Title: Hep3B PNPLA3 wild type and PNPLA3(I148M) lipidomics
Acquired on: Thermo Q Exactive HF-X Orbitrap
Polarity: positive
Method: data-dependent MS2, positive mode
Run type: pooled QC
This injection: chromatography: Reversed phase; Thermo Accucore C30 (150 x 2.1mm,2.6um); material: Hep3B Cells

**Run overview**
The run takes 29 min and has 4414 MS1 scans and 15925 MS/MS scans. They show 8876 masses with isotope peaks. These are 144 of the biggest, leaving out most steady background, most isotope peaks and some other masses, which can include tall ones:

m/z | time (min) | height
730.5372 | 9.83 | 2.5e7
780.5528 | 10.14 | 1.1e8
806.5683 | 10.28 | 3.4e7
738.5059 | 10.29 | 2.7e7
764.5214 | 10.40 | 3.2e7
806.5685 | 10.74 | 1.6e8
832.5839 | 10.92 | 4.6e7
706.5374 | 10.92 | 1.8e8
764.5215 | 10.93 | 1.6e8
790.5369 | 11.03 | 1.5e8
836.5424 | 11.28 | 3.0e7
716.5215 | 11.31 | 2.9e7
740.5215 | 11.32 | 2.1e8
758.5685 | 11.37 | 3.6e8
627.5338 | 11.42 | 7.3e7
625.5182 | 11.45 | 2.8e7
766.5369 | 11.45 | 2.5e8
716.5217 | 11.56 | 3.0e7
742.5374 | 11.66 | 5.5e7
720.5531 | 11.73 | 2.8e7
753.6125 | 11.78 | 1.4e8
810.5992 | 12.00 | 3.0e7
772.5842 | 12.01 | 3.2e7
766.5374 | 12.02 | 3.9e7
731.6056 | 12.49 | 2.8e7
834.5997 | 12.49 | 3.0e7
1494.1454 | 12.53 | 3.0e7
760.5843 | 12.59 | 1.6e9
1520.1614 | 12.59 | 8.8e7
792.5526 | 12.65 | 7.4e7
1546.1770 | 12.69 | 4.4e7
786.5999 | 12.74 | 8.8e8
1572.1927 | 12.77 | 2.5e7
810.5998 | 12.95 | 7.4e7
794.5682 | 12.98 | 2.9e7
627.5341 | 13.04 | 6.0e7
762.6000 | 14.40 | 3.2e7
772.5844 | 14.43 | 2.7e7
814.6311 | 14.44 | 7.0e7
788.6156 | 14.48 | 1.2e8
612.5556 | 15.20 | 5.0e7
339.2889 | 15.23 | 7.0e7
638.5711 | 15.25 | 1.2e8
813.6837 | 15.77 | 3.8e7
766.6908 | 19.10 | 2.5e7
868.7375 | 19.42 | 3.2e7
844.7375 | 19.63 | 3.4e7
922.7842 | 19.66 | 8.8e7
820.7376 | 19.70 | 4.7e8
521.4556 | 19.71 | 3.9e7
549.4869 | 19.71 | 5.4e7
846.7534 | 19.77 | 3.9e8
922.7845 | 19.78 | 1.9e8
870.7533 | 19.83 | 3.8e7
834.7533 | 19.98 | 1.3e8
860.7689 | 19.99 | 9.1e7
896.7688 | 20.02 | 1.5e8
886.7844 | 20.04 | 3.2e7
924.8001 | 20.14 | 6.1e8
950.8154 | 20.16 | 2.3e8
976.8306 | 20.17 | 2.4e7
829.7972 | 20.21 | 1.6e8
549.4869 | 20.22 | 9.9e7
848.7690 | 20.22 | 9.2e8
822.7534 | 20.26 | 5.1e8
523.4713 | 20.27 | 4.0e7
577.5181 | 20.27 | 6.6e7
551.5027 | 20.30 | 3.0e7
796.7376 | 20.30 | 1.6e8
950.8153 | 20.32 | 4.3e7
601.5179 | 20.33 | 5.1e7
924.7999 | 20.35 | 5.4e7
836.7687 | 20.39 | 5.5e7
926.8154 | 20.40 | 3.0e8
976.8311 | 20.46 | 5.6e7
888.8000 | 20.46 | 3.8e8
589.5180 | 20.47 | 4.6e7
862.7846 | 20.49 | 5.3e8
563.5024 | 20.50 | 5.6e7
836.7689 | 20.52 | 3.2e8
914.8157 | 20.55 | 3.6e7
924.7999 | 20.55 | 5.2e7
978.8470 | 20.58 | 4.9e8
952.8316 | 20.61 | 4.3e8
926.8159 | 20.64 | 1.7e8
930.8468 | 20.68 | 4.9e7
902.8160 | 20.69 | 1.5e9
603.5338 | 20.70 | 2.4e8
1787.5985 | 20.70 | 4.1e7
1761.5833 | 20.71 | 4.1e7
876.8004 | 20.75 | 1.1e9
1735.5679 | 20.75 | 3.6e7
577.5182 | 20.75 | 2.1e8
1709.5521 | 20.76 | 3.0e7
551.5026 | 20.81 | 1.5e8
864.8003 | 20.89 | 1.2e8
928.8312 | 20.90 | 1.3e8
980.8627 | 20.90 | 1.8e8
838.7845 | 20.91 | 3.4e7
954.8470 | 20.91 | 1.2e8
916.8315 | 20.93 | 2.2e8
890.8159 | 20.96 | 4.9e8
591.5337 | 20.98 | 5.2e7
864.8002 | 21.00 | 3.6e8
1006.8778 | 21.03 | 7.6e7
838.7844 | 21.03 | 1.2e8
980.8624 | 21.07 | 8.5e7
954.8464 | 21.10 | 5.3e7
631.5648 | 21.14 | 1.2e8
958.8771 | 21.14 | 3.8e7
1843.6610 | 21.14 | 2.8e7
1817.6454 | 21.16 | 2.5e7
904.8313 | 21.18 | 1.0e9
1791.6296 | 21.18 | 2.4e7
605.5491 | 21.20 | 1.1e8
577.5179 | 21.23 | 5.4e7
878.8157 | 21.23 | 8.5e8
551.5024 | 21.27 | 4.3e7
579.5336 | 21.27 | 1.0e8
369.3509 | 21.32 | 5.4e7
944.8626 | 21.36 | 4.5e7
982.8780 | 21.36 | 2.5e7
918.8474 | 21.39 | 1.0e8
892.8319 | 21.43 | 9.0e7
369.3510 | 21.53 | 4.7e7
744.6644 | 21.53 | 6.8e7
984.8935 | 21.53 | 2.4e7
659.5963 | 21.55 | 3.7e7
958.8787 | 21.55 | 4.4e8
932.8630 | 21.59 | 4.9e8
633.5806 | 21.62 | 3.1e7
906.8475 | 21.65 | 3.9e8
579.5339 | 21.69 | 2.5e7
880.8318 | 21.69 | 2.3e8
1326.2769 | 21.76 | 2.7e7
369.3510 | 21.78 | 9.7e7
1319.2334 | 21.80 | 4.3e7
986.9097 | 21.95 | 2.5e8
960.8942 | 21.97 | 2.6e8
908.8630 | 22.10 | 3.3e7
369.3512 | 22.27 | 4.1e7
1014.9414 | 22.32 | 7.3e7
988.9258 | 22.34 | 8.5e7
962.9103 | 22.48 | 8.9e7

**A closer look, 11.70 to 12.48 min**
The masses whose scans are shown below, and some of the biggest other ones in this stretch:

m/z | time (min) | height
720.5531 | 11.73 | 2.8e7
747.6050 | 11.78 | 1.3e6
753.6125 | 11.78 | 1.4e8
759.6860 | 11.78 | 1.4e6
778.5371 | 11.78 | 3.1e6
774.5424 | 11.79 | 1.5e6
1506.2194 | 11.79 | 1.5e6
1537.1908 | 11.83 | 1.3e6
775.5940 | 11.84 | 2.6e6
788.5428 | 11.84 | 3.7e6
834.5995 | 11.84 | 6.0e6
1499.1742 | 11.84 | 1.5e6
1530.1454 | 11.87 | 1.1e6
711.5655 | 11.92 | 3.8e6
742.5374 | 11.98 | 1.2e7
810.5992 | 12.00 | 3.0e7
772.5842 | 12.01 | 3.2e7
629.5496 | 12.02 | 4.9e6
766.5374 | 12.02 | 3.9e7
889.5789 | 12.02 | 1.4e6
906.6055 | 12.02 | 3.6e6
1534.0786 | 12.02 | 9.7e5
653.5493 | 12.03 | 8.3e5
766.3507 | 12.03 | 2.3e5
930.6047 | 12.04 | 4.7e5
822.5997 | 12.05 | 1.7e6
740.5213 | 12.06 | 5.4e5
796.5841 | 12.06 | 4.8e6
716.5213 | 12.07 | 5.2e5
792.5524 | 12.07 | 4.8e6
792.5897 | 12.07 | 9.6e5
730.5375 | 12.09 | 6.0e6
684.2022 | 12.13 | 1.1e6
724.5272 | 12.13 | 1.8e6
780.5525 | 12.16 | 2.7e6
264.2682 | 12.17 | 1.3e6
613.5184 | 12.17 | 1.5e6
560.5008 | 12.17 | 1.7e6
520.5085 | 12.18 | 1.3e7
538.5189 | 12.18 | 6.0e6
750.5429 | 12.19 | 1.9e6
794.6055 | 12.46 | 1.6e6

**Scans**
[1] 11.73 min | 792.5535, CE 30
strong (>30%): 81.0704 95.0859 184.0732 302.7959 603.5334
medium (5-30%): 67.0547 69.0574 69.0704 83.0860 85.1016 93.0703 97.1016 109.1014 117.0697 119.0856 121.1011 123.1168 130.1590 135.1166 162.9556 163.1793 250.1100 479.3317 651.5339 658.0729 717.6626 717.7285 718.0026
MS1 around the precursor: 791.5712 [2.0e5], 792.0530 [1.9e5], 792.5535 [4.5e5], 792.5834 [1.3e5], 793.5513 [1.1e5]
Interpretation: Ion formula probably C45H79NO8P+. Estimated probability 0.74.
Peak assignments: 184.0732 C5H15NO4P+ | 135.1166 C10H15+ | 130.1590 C8H20N+ | 123.1168 C9H15+ | 121.1011 C9H13+ | 119.0856 C9H11+ | 117.0697 C9H9+ | 109.1014 C8H13+ | 97.1016 C7H13+ | 95.0859 C7H11+ | 93.0703 C7H9+ | 85.1016 C6H13+ | 83.0860 C6H11+ | 81.0704 C6H9+ | 69.0704 C5H9+ | 67.0547 C5H7+

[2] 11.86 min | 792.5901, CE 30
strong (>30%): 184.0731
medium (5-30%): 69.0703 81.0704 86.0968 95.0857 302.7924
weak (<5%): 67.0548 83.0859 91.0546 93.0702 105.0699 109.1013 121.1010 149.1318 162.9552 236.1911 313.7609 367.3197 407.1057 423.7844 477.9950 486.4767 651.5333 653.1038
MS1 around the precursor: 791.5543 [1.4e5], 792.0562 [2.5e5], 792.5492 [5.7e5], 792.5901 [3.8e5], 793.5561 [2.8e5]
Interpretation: Probably PC O-38:6, C46H82NO7P, as [M+H]+. Estimated probability 0.82. The spectrum may be mixed.
Peak assignments: 184.0731 C5H15NO4P+ | 95.0857 C7H11+ | 86.0968 C5H12N+ | 81.0704 C6H9+ | 69.0703 C5H9+ | 67.0548 C5H7+

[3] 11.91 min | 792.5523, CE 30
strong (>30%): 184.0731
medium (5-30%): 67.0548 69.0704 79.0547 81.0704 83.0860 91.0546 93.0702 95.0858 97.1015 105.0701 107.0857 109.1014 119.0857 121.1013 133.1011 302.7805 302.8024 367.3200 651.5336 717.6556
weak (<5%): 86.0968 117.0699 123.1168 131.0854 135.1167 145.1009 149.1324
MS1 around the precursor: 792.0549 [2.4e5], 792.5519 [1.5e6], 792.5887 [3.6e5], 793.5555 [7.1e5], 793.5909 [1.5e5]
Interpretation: Ion formula probably C45H79NO8P+. Estimated probability 0.85. Likely class: Glycerophospholipids.
Peak assignments: 184.0731 C5H15NO4P+ | 145.1009 C11H13+ | 133.1011 C10H13+ | 121.1013 C9H13+ | 119.0857 C9H11+ | 109.1014 C8H13+ | 107.0857 C8H11+ | 105.0701 C8H9+ | 97.1015 C7H13+ | 95.0858 C7H11+ | 93.0702 C7H9+ | 91.0546 C7H7+ | 86.0968 C5H12N+ | 83.0860 C6H11+ | 81.0704 C6H9+ | 79.0547 C6H7+ | 69.0704 C5H9+ | 67.0548 C5H7+

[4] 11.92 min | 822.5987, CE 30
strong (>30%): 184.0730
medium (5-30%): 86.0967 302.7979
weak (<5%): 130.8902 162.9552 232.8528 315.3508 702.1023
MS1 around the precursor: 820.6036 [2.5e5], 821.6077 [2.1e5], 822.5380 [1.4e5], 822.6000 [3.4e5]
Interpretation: Ion formula probably C47H85NO8P+. Estimated probability 0.85. Likely class: Glycerophospholipids.
Peak assignments: 184.0730 C5H15NO4P+ | 86.0967 C5H12N+

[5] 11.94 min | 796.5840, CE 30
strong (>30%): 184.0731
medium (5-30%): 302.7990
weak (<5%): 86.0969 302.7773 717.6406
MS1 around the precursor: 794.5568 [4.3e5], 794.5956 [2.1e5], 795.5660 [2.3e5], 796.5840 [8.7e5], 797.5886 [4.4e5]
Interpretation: The ion is C45H83NO8P+. Estimated probability 1.00. Likely class: Glycerophospholipids.
Peak assignments: 184.0731 C5H15NO4P+ | 86.0969 C5H12N+

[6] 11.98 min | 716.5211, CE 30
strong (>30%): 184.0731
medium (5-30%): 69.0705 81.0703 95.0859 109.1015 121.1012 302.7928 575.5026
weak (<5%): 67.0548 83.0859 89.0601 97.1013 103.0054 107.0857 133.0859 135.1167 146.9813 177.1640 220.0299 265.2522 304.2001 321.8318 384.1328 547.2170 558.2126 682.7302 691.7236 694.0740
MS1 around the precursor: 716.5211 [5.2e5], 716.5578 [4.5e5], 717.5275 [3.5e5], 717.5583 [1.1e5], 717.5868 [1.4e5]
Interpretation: The ion is C39H75NO8P+. Estimated probability 1.00. Likely class: Glycerophospholipids.
Peak assignments: 184.0731 C5H15NO4P+ | 121.1012 C9H13+ | 109.1015 C8H13+ | 97.1013 C7H13+ | 95.0859 C7H11+ | 83.0859 C6H11+ | 81.0703 C6H9+ | 69.0705 C5H9+ | 67.0548 C5H7+

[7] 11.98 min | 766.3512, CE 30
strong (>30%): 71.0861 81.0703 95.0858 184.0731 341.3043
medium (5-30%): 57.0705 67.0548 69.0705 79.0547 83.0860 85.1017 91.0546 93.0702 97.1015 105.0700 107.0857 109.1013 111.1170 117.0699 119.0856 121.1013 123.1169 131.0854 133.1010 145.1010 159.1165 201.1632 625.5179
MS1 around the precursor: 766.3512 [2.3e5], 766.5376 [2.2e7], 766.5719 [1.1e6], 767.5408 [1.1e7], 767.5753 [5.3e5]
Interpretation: Not annotated. The spectrum may be mixed.

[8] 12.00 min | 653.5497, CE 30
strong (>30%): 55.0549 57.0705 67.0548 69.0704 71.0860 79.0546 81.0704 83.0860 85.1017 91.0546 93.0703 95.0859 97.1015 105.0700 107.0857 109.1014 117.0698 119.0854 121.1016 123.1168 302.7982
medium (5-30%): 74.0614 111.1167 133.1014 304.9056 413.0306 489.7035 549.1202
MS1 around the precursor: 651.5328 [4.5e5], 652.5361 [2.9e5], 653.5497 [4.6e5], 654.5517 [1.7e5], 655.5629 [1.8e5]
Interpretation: C43H73O4+; most likely C43H74O5 as [M+H-H2O]+. No structure assigned. Estimated probability 0.86. Likely class: Glycerolipids.
Peak assignments: 133.1014 C10H13+ | 123.1168 C9H15+ | 121.1016 C9H13+ | 119.0854 C9H11+ | 117.0698 C9H9+ | 111.1167 C8H15+ | 109.1014 C8H13+ | 107.0857 C8H11+ | 105.0700 C8H9+ | 97.1015 C7H13+ | 95.0859 C7H11+ | 93.0703 C7H9+ | 91.0546 C7H7+ | 85.1017 C6H13+ | 83.0860 C6H11+ | 81.0704 C6H9+ | 79.0546 C6H7+ | 71.0860 C5H11+ | 69.0704 C5H9+ | 67.0548 C5H7+ | 57.0705 C4H9+ | 55.0549 C4H7+

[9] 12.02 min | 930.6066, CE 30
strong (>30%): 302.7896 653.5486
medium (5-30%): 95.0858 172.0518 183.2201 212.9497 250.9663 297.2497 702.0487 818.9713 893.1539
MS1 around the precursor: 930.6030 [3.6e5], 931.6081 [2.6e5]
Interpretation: Fragments are those of a phosphatidylinositol. Mass fits PI 40:5, C49H85O13P, as [M+NH4]+. Sum composition; the individual chains are not resolved.
Peak assignments: 653.5486 C36H78O7P+ | 95.0858 C7H11+

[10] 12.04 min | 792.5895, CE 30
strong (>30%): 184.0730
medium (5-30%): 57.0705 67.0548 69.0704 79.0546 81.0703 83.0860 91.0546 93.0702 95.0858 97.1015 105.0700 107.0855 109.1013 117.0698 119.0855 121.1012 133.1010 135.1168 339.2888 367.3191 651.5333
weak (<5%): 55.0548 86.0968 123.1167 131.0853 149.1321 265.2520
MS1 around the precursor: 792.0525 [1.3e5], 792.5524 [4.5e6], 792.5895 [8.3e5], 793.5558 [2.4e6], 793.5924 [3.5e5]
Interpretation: Ion formula probably C46H83NO7P+. Estimated probability 0.54. Likely class: Glycerophospholipids. The spectrum may be mixed.
Peak assignments: 651.5333 C36H76O7P+ | 184.0730 C5H15NO4P+ | 135.1168 C10H15+ | 133.1010 C10H13+ | 131.0853 C10H11+ | 123.1167 C9H15+ | 121.1012 C9H13+ | 119.0855 C9H11+ | 117.0698 C9H9+ | 109.1013 C8H13+ | 107.0855 C8H11+ | 105.0700 C8H9+ | 97.1015 C7H13+ | 95.0858 C7H11+ | 93.0702 C7H9+ | 91.0546 C7H7+ | 86.0968 C5H12N+ | 83.0860 C6H11+ | 81.0703 C6H9+ | 79.0546 C6H7+ | 69.0704 C5H9+ | 67.0548 C5H7+ | 57.0705 C4H9+

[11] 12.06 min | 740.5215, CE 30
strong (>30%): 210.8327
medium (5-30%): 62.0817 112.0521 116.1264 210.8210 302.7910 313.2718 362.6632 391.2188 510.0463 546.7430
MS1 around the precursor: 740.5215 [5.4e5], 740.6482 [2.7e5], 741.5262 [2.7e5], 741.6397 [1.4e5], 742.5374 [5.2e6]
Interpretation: Ion formula probably C41H75NO8P+. Much of the strong signal is not assigned to this ion.

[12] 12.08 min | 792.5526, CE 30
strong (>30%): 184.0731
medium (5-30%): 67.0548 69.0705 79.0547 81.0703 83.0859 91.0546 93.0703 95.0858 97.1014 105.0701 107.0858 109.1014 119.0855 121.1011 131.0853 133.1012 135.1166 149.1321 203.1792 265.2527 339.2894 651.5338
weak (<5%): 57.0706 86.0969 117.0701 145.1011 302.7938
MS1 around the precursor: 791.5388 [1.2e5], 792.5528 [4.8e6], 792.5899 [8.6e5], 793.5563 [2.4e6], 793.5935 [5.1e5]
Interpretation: Ion formula probably C45H79NO8P+. Estimated probability 0.85. Likely class: Glycerophospholipids.
Peak assignments: 339.2894 C21H39O3+ | 265.2527 C18H33O+ | 203.1792 C15H23+ | 184.0731 C5H15NO4P+ | 149.1321 C11H17+ | 145.1011 C11H13+ | 135.1166 C10H15+ | 133.1012 C10H13+ | 131.0853 C10H11+ | 121.1011 C9H13+ | 119.0855 C9H11+ | 117.0701 C9H9+ | 109.1014 C8H13+ | 107.0858 C8H11+ | 105.0701 C8H9+ | 97.1014 C7H13+ | 95.0858 C7H11+ | 93.0703 C7H9+ | 91.0546 C7H7+ | 86.0969 C5H12N+ | 83.0859 C6H11+ | 81.0703 C6H9+ | 79.0547 C6H7+ | 69.0705 C5H9+ | 67.0548 C5H7+ | 57.0706 C4H9+

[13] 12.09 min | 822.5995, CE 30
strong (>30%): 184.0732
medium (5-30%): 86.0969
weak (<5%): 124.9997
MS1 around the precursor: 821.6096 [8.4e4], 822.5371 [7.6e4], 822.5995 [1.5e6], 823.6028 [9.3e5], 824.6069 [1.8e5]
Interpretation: The ion is C47H85NO8P+. Estimated probability 0.99.
Peak assignments: 184.0732 C5H15NO4P+ | 86.0969 C5H12N+

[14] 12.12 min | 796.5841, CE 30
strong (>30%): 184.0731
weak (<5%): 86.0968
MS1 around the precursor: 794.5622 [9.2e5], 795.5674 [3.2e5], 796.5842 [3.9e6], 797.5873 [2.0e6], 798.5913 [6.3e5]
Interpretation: Ion formula probably C45H83NO8P+.
Peak assignments: 184.0731 C5H15NO4P+ | 86.0968 C5H12N+

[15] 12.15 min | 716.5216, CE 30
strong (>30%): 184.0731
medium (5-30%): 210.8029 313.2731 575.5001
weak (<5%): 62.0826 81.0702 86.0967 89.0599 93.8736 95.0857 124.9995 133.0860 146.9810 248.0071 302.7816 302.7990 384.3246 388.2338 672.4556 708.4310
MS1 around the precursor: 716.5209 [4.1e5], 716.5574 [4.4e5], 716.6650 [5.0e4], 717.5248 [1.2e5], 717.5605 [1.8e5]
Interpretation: The ion is C39H75NO8P+. Estimated probability 1.00. Likely class: Glycerophospholipids.
Peak assignments: 184.0731 C5H15NO4P+ | 95.0857 C7H11+

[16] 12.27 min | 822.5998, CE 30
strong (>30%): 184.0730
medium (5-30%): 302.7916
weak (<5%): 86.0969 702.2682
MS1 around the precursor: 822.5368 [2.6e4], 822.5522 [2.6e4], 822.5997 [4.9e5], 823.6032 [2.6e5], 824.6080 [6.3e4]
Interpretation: The ion is C47H85NO8P+. Estimated probability 0.99. Likely class: Glycerophospholipids.
Peak assignments: 184.0730 C5H15NO4P+ | 86.0969 C5H12N+

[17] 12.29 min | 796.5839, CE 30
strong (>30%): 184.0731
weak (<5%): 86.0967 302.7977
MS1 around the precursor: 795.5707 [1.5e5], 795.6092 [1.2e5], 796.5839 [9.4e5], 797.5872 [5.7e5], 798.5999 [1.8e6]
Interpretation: The ion is C45H83NO8P+. Estimated probability 1.00. Likely class: Glycerophospholipids.
Peak assignments: 184.0731 C5H15NO4P+ | 86.0967 C5H12N+

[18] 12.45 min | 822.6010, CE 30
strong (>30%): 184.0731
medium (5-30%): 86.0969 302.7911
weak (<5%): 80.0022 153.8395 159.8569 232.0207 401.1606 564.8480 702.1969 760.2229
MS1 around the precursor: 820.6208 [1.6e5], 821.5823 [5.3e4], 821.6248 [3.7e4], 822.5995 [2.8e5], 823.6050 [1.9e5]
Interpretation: Ion formula probably C47H85NO8P+. Estimated probability 0.85.
Peak assignments: 184.0731 C5H15NO4P+ | 86.0969 C5H12N+

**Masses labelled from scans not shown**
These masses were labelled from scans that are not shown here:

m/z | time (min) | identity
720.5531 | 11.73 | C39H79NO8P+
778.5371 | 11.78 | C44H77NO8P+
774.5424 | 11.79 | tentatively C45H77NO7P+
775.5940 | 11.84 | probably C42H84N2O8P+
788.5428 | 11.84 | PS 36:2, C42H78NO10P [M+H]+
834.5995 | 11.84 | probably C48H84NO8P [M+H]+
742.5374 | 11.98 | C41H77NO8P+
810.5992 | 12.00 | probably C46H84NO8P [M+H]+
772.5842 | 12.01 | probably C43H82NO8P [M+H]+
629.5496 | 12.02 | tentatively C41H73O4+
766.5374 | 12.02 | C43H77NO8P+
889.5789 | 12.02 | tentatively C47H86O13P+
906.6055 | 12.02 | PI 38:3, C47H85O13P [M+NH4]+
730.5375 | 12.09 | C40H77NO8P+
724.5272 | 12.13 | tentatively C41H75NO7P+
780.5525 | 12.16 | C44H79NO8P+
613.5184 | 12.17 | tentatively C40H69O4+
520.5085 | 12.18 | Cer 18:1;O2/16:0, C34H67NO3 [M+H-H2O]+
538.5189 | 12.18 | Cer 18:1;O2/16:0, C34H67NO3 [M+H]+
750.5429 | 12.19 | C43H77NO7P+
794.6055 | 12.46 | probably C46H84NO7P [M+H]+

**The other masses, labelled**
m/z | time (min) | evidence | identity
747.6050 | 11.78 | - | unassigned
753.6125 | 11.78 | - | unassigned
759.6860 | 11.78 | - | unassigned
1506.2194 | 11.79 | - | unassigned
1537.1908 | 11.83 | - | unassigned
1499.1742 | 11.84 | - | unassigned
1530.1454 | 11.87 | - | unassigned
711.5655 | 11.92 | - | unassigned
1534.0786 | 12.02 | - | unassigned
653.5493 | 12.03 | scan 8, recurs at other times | probably C43H74O5 [M+H-H2O]+ (perhaps background, or a peak's tail)
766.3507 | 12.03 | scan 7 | unassigned
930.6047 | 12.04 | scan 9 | PI 40:5, C49H85O13P [M+NH4]+
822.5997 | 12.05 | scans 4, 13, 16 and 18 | tentatively C47H85NO8P+
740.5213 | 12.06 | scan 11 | tentatively C41H75NO8P+ (the spectrum may be mixed)
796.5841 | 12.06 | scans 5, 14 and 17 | C45H83NO8P+
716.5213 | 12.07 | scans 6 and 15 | C39H75NO8P+
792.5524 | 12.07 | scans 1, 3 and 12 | tentatively C45H79NO8P+
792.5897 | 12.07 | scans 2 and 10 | likely PC O-38:6, C46H82NO7P [M+H]+ (the spectrum may be mixed)
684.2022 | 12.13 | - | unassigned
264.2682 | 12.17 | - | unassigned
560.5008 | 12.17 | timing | probably [M+Na]+ of the molecule that gives 538.5189 (Cer 18:1;O2/16:0)

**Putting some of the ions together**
- At 12.18 min, 2 masses probably come from one molecule, Cer 18:1;O2/16:0 (C34H67NO3): 538.5189 [M+H]+ and 560.5008 [M+Na]+.